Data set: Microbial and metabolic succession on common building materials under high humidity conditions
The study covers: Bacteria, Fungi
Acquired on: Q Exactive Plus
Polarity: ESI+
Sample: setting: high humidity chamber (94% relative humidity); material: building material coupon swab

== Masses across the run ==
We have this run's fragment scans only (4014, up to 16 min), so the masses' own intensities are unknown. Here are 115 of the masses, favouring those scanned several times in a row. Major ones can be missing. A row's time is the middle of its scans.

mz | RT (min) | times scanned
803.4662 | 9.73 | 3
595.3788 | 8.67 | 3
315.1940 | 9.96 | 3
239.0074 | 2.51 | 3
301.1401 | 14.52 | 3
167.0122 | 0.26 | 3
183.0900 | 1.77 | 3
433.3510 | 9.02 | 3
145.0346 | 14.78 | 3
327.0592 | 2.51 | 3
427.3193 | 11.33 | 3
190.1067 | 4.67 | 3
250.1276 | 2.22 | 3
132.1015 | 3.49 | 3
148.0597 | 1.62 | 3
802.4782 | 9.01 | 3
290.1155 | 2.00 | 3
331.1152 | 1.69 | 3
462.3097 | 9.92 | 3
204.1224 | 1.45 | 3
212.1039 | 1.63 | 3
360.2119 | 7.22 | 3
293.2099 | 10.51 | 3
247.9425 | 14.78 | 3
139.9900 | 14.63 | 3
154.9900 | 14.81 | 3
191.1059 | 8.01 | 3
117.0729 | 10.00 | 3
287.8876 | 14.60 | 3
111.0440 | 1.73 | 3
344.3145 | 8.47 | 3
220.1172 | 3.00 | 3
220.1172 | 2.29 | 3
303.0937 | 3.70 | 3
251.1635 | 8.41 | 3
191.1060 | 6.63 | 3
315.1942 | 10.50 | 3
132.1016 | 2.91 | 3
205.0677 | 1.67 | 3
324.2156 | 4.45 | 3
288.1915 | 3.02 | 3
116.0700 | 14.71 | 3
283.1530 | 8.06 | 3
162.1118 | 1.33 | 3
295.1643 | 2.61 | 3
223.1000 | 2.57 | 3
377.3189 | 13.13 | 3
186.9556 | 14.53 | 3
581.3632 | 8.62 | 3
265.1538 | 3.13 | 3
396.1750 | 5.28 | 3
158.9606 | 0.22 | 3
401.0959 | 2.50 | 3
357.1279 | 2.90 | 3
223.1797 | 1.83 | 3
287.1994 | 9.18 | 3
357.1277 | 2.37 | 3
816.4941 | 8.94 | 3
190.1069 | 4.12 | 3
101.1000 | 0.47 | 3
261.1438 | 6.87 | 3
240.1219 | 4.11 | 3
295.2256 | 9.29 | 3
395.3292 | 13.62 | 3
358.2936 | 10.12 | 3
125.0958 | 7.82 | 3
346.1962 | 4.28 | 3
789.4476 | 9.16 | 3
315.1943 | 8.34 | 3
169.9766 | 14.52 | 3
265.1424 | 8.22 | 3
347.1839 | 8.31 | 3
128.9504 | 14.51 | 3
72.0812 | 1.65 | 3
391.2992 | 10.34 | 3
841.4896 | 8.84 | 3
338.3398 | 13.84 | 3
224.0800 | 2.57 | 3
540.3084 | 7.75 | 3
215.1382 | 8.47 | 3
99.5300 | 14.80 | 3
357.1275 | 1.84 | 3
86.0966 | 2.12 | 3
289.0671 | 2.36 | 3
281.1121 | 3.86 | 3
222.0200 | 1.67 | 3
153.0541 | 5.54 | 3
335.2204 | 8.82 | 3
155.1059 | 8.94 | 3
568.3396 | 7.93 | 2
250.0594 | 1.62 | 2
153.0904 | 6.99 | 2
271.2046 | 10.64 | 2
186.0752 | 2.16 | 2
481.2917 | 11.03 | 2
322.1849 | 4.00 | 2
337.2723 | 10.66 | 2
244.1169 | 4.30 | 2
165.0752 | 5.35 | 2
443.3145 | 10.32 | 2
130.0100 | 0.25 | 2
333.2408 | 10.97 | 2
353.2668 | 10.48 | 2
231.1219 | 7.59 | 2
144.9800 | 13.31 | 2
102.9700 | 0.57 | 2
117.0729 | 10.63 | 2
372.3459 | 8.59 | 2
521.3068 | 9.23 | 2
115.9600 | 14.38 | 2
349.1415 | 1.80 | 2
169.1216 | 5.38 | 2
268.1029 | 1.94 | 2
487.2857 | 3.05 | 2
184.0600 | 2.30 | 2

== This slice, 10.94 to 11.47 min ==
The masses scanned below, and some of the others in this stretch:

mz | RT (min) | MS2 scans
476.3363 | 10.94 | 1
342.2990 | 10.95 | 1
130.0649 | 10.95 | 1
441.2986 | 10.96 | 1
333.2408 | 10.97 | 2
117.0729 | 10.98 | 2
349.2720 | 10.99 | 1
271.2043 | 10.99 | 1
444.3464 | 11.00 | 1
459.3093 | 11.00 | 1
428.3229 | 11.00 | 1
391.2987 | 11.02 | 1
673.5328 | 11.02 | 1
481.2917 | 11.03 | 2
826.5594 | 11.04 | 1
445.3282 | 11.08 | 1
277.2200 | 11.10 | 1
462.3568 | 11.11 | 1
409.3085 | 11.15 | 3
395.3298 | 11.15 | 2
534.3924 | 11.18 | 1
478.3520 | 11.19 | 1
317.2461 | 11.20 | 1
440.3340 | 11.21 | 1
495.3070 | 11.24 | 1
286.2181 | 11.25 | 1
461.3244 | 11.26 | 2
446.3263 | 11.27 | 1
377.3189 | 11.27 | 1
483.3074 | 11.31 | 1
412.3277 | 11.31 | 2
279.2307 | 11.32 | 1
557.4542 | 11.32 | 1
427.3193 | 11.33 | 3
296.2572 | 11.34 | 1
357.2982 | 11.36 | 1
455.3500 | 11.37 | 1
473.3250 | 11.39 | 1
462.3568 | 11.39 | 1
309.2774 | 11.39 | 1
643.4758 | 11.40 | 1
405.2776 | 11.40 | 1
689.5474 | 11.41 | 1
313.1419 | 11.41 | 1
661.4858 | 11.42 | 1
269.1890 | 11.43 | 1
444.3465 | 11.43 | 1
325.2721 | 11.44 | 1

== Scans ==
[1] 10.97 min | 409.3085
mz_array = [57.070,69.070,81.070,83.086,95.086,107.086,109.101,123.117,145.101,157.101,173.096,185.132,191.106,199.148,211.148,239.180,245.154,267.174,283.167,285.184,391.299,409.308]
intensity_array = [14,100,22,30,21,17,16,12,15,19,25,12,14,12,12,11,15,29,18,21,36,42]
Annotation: Ion formula C28H41O2+; adduct and structure open.
Peak formulas, by exact mass: 57.070 C4H9+ | 69.070 C5H9+ | 81.070 C6H9+ | 83.086 C6H11+ | 95.086 C7H11+ | 107.086 C8H11+ | 109.101 C8H13+ | 123.117 C9H15+ | 145.101 C11H13+ | 157.101 C12H13+ | 173.096 C12H13O+ | 185.132 C14H17+ | 191.106 C12H15O2+ | 199.148 C15H19+ | 211.148 C16H19+ | 239.180 C18H23+ | 245.154 C16H21O2+ | 267.174 C19H23O+ | 285.184 C19H25O2+ | 391.299 C28H39O+ loss of H2O | 409.308 C28H41O2+ (precursor)

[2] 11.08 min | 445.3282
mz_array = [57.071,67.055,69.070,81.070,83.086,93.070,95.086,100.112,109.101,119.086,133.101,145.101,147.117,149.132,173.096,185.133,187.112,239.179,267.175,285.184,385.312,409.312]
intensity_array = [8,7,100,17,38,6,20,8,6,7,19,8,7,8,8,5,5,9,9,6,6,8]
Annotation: Ion C28H45O4+, likely [M+H]+ of C28H44O4; structure open.
Peak formulas, by exact mass: 57.071 C4H9+ | 67.055 C5H7+ | 69.070 C5H9+ | 81.070 C6H9+ | 83.086 C6H11+ | 93.070 C7H9+ | 95.086 C7H11+ | 109.101 C8H13+ | 119.086 C9H11+ | 133.101 C10H13+ | 145.101 C11H13+ | 147.117 C11H15+ | 149.132 C11H17+ | 173.096 C12H13O+ | 185.133 C14H17+ | 187.112 C13H15O+ | 239.179 C18H23+ | 285.184 C19H25O2+

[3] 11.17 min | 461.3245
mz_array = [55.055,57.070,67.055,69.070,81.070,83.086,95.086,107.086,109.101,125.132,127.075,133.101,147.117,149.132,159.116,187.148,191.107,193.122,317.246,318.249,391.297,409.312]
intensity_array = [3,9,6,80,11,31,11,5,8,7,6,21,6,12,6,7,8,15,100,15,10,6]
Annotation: Ion formula C28H45O5+; adduct and structure open.
Peak formulas, by exact mass: 57.070 C4H9+ | 67.055 C5H7+ | 69.070 C5H9+ | 81.070 C6H9+ | 83.086 C6H11+ | 95.086 C7H11+ | 107.086 C8H11+ | 109.101 C8H13+ | 125.132 C9H17+ | 127.075 C7H11O2+ | 133.101 C10H13+ | 147.117 C11H15+ | 149.132 C11H17+ | 159.116 C12H15+ | 187.148 C14H19+ | 191.107 C12H15O2+ | 193.122 C12H17O2+ | 317.246 C21H33O2+

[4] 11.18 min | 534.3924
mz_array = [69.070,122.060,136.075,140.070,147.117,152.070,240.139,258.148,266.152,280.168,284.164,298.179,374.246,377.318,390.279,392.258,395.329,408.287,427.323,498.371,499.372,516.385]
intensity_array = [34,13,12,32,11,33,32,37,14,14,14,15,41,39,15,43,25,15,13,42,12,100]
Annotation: Ion formula probably C35H52NO3+.
Possible structures for C35H51NO3 [M+H]+ (probability): 0.20 CC(C)CCCC(C)C1CCC2C3CCC4CC(=O)C(C5(O)C(=O)Nc6ccccc65)CC4(C)C3CCC12C | 0.80 none of these
Peak formulas, by exact mass: 69.070 C5H9+ | 122.060 C7H8NO+ | 136.075 C8H10NO+ | 140.070 C7H10NO2+ | 147.117 C11H15+ | 152.070 C8H10NO2+ | 240.139 C16H18NO+ | 258.148 C16H20NO2+ | 280.168 C19H22NO+ | 284.164 C18H22NO2+ | 298.179 C19H24NO2+ | 374.246 C26H32NO+ | 390.279 C27H36NO+ | 392.258 C26H34NO2+ | 395.329 C28H43O+ | 427.323 C31H41N+• | 498.371 C35H48NO+ loss of 2 H2O

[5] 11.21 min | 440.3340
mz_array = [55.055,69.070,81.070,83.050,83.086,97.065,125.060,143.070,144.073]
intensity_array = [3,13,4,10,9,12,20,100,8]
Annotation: Fragments with one fitting formula: 143.070 C7H11O3+, 125.060 C7H9O2+, 97.065 C6H9O+, 83.086 C6H11+, 83.050 C5H7O+, 69.070 C5H9+. Ranked ion formulas (unconfirmed): C25H46NO5+, score 0.48. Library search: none.

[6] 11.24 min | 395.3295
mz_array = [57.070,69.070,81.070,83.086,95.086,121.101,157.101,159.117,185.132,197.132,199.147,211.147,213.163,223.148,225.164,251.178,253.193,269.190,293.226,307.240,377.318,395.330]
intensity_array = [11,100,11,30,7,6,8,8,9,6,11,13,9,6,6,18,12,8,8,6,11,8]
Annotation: Ion formula C28H43O+; adduct and structure open. Likely class: Steroids and steroid derivatives.
Peak formulas, by exact mass: 57.070 C4H9+ | 69.070 C5H9+ | 81.070 C6H9+ | 83.086 C6H11+ | 95.086 C7H11+ | 121.101 C9H13+ | 157.101 C12H13+ | 159.117 C12H15+ | 185.132 C14H17+ | 197.132 C15H17+ | 199.147 C15H19+ | 211.147 C16H19+ | 213.163 C16H21+ | 223.148 C17H19+ | 225.164 C17H21+ | 251.178 C19H23+ | 269.190 C19H25O+ | 293.226 C22H29+ | 307.240 C23H31+ loss of C5H12O | 377.318 C28H41+ loss of H2O | 395.330 C28H43O+ (precursor)

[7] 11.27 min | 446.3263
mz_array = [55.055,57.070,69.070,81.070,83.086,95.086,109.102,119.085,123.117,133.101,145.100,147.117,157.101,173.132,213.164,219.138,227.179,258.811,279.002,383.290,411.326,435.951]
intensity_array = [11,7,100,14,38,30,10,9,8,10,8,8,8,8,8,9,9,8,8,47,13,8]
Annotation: Fragments with one fitting formula: 173.132 C13H17+, 157.101 C12H13+, 147.117 C11H15+, 145.100 C11H13+, 133.101 C10H13+, 123.117 C9H15+, 119.085 C9H11+, 109.102 C8H13+, 95.086 C7H11+, 83.086 C6H11+, 81.070 C6H9+, 69.070 C5H9+, 57.070 C4H9+, 55.055 C4H7+. No formula scored well. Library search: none.

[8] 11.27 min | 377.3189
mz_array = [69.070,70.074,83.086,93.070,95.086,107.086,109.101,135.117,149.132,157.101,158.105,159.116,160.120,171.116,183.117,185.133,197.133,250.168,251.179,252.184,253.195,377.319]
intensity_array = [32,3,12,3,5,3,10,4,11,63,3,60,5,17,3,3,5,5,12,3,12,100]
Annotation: Ion formula C28H41+; adduct and structure open.
Possible structures for C28H44O2 [M+H-2H2O]+ (probability): 0.06 CC1=C(C=CC2=CCCC3(C)C2CCC3C(C)C=CC(C)C(C)C)CC(O)CC1O | 0.05 CC(C)C(C)C=CC(C)C1CCC2C3=C(CCC21C)C1(C)CCC(O)CC1(O)C=C3 (in silico) | 0.89 none of these
Peak formulas, by exact mass: 69.070 C5H9+ | 83.086 C6H11+ | 93.070 C7H9+ | 95.086 C7H11+ | 107.086 C8H11+ | 109.101 C8H13+ | 135.117 C10H15+ | 149.132 C11H17+ | 157.101 C12H13+ | 159.116 C12H15+ | 171.116 C13H15+ | 183.117 C14H15+ | 185.133 C14H17+ | 197.133 C15H17+ | 251.179 C19H23+ | 253.195 C19H25+ | 377.319 C28H41+ (precursor)

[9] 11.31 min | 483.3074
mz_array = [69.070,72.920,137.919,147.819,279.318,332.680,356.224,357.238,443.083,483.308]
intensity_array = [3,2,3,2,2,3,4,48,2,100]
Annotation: Ion formula C28H44NaO5+; adduct and structure open. Another ion of the same compound would help confirm this.

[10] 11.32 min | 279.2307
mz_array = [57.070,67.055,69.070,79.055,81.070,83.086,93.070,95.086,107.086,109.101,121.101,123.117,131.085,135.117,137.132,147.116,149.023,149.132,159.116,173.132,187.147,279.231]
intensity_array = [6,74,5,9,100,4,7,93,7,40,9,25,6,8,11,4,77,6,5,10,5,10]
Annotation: Ion formula C18H31O2+; adduct and structure open.
Peak formulas, by exact mass: 57.070 C4H9+ | 67.055 C5H7+ | 69.070 C5H9+ | 79.055 C6H7+ | 81.070 C6H9+ | 83.086 C6H11+ | 93.070 C7H9+ | 95.086 C7H11+ | 107.086 C8H11+ | 109.101 C8H13+ | 121.101 C9H13+ | 123.117 C9H15+ | 131.085 C10H11+ | 135.117 C10H15+ | 137.132 C10H17+ | 147.116 C11H15+ | 149.132 C11H17+ | 279.231 C18H31O2+ (precursor)

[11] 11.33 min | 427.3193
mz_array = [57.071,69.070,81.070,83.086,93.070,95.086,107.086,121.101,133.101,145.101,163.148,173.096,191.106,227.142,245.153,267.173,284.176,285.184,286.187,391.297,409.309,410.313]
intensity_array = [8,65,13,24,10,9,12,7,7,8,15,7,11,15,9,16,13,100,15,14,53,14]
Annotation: Ion formula C28H43O3+; adduct and structure open.
Peak formulas, by exact mass: 57.071 C4H9+ | 69.070 C5H9+ | 81.070 C6H9+ | 83.086 C6H11+ | 93.070 C7H9+ | 95.086 C7H11+ | 107.086 C8H11+ | 121.101 C9H13+ | 133.101 C10H13+ | 145.101 C11H13+ | 163.148 C12H19+ | 173.096 C12H13O+ | 191.106 C12H15O2+ | 227.142 C16H19O+ | 245.153 C16H21O2+ | 267.173 C19H23O+ | 284.176 C19H24O2+• | 285.184 C19H25O2+ | 391.297 C28H39O+ loss of 2 H2O | 409.309 C28H41O2+ loss of H2O

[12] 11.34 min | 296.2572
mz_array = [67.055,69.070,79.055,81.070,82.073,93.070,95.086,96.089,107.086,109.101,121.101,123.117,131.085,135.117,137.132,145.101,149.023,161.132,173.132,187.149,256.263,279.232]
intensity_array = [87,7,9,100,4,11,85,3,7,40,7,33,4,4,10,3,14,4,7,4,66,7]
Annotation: Ion formula C18H34NO2+; adduct and structure open. Another ion of the same compound would help confirm this.
Peak formulas, by exact mass: 67.055 C5H7+ | 69.070 C5H9+ | 79.055 C6H7+ | 81.070 C6H9+ | 93.070 C7H9+ | 95.086 C7H11+ | 107.086 C8H11+ | 109.101 C8H13+ | 121.101 C9H13+ | 123.117 C9H15+ | 135.117 C10H15+ | 137.132 C10H17+ | 279.232 C18H31O2+ loss of NH3

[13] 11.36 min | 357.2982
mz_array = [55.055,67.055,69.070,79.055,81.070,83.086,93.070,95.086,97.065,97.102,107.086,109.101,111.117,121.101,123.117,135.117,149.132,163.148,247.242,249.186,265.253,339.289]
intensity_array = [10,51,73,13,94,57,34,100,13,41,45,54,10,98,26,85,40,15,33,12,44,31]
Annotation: Lipid MG 18:1 (C21H40O4, [M+H]+); chains and positions are not fixed.
Peak formulas, by exact mass: 55.055 C4H7+ | 67.055 C5H7+ | 69.070 C5H9+ | 79.055 C6H7+ | 81.070 C6H9+ | 83.086 C6H11+ | 93.070 C7H9+ | 95.086 C7H11+ | 97.065 C6H9O+ | 97.102 C7H13+ | 107.086 C8H11+ | 109.101 C8H13+ | 111.117 C8H15+ | 121.101 C9H13+ | 123.117 C9H15+ | 135.117 C10H15+ | 149.132 C11H17+ | 163.148 C12H19+ | 247.242 C18H31+ | 265.253 C18H33O+ loss of C3H8O3 | 339.289 C21H39O3+ loss of H2O

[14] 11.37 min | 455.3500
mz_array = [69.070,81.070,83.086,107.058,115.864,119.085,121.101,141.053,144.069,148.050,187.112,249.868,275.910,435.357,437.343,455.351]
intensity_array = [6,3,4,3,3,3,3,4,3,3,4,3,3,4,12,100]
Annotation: Ion formula C30H47O3+; adduct and structure open.
Peak formulas, by exact mass: 69.070 C5H9+ | 81.070 C6H9+ | 83.086 C6H11+ | 119.085 C9H11+ | 121.101 C9H13+ | 187.112 C13H15O+ | 437.343 C30H45O2+ loss of H2O | 455.351 C30H47O3+ (precursor)

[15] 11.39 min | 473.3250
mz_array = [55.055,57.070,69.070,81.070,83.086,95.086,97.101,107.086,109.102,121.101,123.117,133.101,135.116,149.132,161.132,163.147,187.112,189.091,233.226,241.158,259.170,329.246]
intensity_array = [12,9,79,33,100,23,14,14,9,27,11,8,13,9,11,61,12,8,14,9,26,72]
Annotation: Ion formula C29H45O5+; adduct and structure open.
Peak formulas, by exact mass: 55.055 C4H7+ | 57.070 C4H9+ | 69.070 C5H9+ | 81.070 C6H9+ | 83.086 C6H11+ | 95.086 C7H11+ | 97.101 C7H13+ | 107.086 C8H11+ | 109.102 C8H13+ | 121.101 C9H13+ | 123.117 C9H15+ | 133.101 C10H13+ | 135.116 C10H15+ | 149.132 C11H17+ | 161.132 C12H17+ | 163.147 C12H19+ | 187.112 C13H15O+ | 189.091 C12H13O2+ | 233.226 C17H29+ | 241.158 C17H21O+ | 259.170 C17H23O2+ | 329.246 C22H33O2+

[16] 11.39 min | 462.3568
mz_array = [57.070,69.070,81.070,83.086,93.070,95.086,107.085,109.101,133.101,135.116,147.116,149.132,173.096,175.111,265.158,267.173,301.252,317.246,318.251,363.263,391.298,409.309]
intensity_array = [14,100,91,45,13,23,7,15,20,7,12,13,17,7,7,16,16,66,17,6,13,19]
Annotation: Ion C28H48NO4+, likely [M+NH4]+ of C28H44O4; structure open.
Possible structures for C28H44O4 [M+NH4]+ (probability): 0.18 3beta,5alpha,9alpha-trihydroxyergosta-7,22-dien-6-one, CC(C)C(C)C=CC(C)C1CCC2C3=CC(=O)C4(O)CC(O)CCC4(C)C3(O)CCC21C | 0.03 CC(C)C(C)C=CC(C)C1CCC2C1(C)CCC1C23OOC2(C=C3O)CC(O)CCC12C | 0.79 none of these
Peak formulas, by exact mass: 57.070 C4H9+ | 69.070 C5H9+ | 81.070 C6H9+ | 83.086 C6H11+ | 93.070 C7H9+ | 95.086 C7H11+ | 107.085 C8H11+ | 109.101 C8H13+ | 133.101 C10H13+ | 135.116 C10H15+ | 147.116 C11H15+ | 149.132 C11H17+ | 173.096 C12H13O+ | 175.111 C12H15O+ | 301.252 C21H33O+ | 317.246 C21H33O2+ | 391.298 C28H39O+ | 409.309 C28H41O2+ loss of 2 H2O + NH3

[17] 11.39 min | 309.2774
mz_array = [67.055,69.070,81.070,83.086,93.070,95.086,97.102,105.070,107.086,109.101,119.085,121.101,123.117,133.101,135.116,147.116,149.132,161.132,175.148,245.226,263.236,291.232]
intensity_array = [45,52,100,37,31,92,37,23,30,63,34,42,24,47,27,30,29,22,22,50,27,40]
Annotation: Ion formula C20H37O2+; adduct and structure open.
Peak formulas, by exact mass: 67.055 C5H7+ | 69.070 C5H9+ | 81.070 C6H9+ | 83.086 C6H11+ | 93.070 C7H9+ | 95.086 C7H11+ | 97.102 C7H13+ | 105.070 C8H9+ | 107.086 C8H11+ | 109.101 C8H13+ | 119.085 C9H11+ | 121.101 C9H13+ | 123.117 C9H15+ | 133.101 C10H13+ | 135.116 C10H15+ | 147.116 C11H15+ | 149.132 C11H17+ | 161.132 C12H17+ | 245.226 C18H29+ | 263.236 C18H31O+ loss of C2H6O

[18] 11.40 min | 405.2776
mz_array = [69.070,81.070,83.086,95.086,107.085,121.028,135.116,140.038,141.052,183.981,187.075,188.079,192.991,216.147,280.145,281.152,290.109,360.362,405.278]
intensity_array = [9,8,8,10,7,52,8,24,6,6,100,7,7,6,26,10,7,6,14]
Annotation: Ion formula probably C28H37O2+. Another ion of the same compound would help confirm this.
Peak formulas, by exact mass: 69.070 C5H9+ | 81.070 C6H9+ | 83.086 C6H11+ | 95.086 C7H11+ | 107.085 C8H11+ | 121.028 C7H5O2+ | 135.116 C10H15+ | 187.075 C12H11O2+ | 280.145 C19H20O2+• | 405.278 C28H37O2+ (precursor)

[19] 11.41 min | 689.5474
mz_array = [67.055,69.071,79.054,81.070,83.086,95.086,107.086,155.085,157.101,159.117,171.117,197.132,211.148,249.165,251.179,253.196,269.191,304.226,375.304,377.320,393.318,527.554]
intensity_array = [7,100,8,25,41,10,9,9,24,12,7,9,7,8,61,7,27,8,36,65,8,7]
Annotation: Ion formula probably C46H73O4+.
Peak formulas, by exact mass: 67.055 C5H7+ | 69.071 C5H9+ | 79.054 C6H7+ | 81.070 C6H9+ | 83.086 C6H11+ | 95.086 C7H11+ | 107.086 C8H11+ | 155.085 C12H11+ | 157.101 C12H13+ | 159.117 C12H15+ | 171.117 C13H15+ | 197.132 C15H17+ | 211.148 C16H19+ | 251.179 C19H23+ | 253.196 C19H25+ | 269.191 C19H25O+ | 375.304 C28H39+ | 377.320 C28H41+

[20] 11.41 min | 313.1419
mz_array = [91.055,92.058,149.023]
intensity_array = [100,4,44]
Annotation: Ion formula C19H21O4+; adduct and structure open.
Peak formulas, by exact mass: 91.055 C7H7+ | 149.023 C8H5O3+

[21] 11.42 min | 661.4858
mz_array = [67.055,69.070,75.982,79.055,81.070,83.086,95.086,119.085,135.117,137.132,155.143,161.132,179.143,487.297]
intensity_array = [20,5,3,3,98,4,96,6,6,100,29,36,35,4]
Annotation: Ion formula probably C36H69O10+.
Possible structures for C36H68O10 [M+H]+ (probability): 0.25 CC(C)CCCC(O)CCC(O)CC(=O)OC(CCCC(C)C)CCC(CC(=O)O)OC(=O)CC(O)CCC(O)CCCC(C)C | 0.75 none of these
Peak formulas, by exact mass: 67.055 C5H7+ | 69.070 C5H9+ | 81.070 C6H9+ | 95.086 C7H11+ | 119.085 C9H11+ | 135.117 C10H15+ | 137.132 C10H17+ | 155.143 C10H19O+ | 161.132 C12H17+ | 179.143 C12H19O+

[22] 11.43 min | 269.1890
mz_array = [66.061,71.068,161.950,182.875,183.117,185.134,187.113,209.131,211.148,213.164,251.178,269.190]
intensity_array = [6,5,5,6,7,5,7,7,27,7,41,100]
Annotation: Ion formula probably C19H25O+.

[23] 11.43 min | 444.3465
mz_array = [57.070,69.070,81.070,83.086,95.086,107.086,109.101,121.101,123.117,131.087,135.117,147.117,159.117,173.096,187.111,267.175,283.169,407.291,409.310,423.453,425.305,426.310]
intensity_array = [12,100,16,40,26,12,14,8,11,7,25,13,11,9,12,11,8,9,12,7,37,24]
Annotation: Precursor loses H2O + NH3 to 409.310. Fragments with one fitting formula: 159.117 C12H15+, 147.117 C11H15+, 135.117 C10H15+, 123.117 C9H15+, 121.101 C9H13+, 109.101 C8H13+, 107.086 C8H11+, 95.086 C7H11+, 83.086 C6H11+, 81.070 C6H9+, 69.070 C5H9+, 57.070 C4H9+. Ranked ion formulas (unconfirmed): C28H46NO3+, score 0.41. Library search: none.

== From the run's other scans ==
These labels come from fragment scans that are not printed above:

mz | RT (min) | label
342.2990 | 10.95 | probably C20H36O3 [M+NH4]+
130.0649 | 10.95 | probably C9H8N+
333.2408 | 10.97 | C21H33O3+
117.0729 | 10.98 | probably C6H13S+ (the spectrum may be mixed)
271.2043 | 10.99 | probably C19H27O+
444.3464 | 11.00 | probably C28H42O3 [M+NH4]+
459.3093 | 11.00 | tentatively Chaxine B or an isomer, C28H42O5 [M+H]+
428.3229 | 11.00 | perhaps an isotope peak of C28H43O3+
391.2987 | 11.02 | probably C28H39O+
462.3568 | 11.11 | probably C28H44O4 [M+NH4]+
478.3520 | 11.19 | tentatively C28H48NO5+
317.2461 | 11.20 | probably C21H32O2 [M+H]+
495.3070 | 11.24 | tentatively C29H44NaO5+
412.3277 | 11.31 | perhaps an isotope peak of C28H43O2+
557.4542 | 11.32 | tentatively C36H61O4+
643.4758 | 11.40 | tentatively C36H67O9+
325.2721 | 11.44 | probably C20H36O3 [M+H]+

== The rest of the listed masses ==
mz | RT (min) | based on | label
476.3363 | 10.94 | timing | probably [M+NH4]+ of the molecule that gives 459.3093 (tentatively Chaxine B or an isomer)
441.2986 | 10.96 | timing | probably [M+H-H2O]+ of the molecule that gives 459.3093 (tentatively Chaxine B or an isomer)
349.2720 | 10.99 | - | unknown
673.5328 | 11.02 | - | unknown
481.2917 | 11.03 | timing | probably [M+Na]+ of the molecule that gives 459.3093 (tentatively Chaxine B or an isomer)
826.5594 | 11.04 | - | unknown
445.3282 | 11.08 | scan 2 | probably C28H44O4 [M+H]+
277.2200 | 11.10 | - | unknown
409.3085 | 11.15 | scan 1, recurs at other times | C28H41O2+ (perhaps background, or a peak's tail)
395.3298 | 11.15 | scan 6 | C28H43O+
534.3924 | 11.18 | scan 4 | tentatively C35H52NO3+
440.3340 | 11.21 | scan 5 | unknown
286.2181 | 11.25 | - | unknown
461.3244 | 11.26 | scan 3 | C28H45O5+
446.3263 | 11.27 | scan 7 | unknown
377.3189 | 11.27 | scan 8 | C28H41+
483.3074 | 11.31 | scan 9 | probably C28H44NaO5+
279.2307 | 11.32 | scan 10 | C18H31O2+
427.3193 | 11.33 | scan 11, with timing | probably [M+H-H2O]+ of the molecule that gives 462.3568 (C28H44O4)
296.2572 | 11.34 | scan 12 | probably C18H34NO2+
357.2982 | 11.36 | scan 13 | MG 18:1, C21H40O4 [M+H]+
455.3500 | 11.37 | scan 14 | C30H47O3+
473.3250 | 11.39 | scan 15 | C29H45O5+
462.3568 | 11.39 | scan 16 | probably C28H44O4 [M+NH4]+
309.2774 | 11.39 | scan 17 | C20H37O2+
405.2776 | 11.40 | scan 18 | tentatively C28H37O2+
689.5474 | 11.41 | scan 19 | tentatively C46H73O4+
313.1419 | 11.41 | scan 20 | C19H21O4+
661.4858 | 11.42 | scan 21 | tentatively C36H69O10+
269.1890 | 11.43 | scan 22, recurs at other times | tentatively C19H25O+ (perhaps background, or a peak's tail)
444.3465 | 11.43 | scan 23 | unknown

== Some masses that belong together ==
- At 11.00 min, 4 masses probably come from one molecule, tentatively Chaxine B or an isomer (C28H42O5): 459.3093 [M+H]+, 481.2917 [M+Na]+, 476.3363 [M+NH4]+ and 441.2986 [M+H-H2O]+.
- At 11.39 min, 2 masses probably come from one molecule, C28H44O4: 462.3568 [M+NH4]+ and 427.3193 [M+H-H2O]+.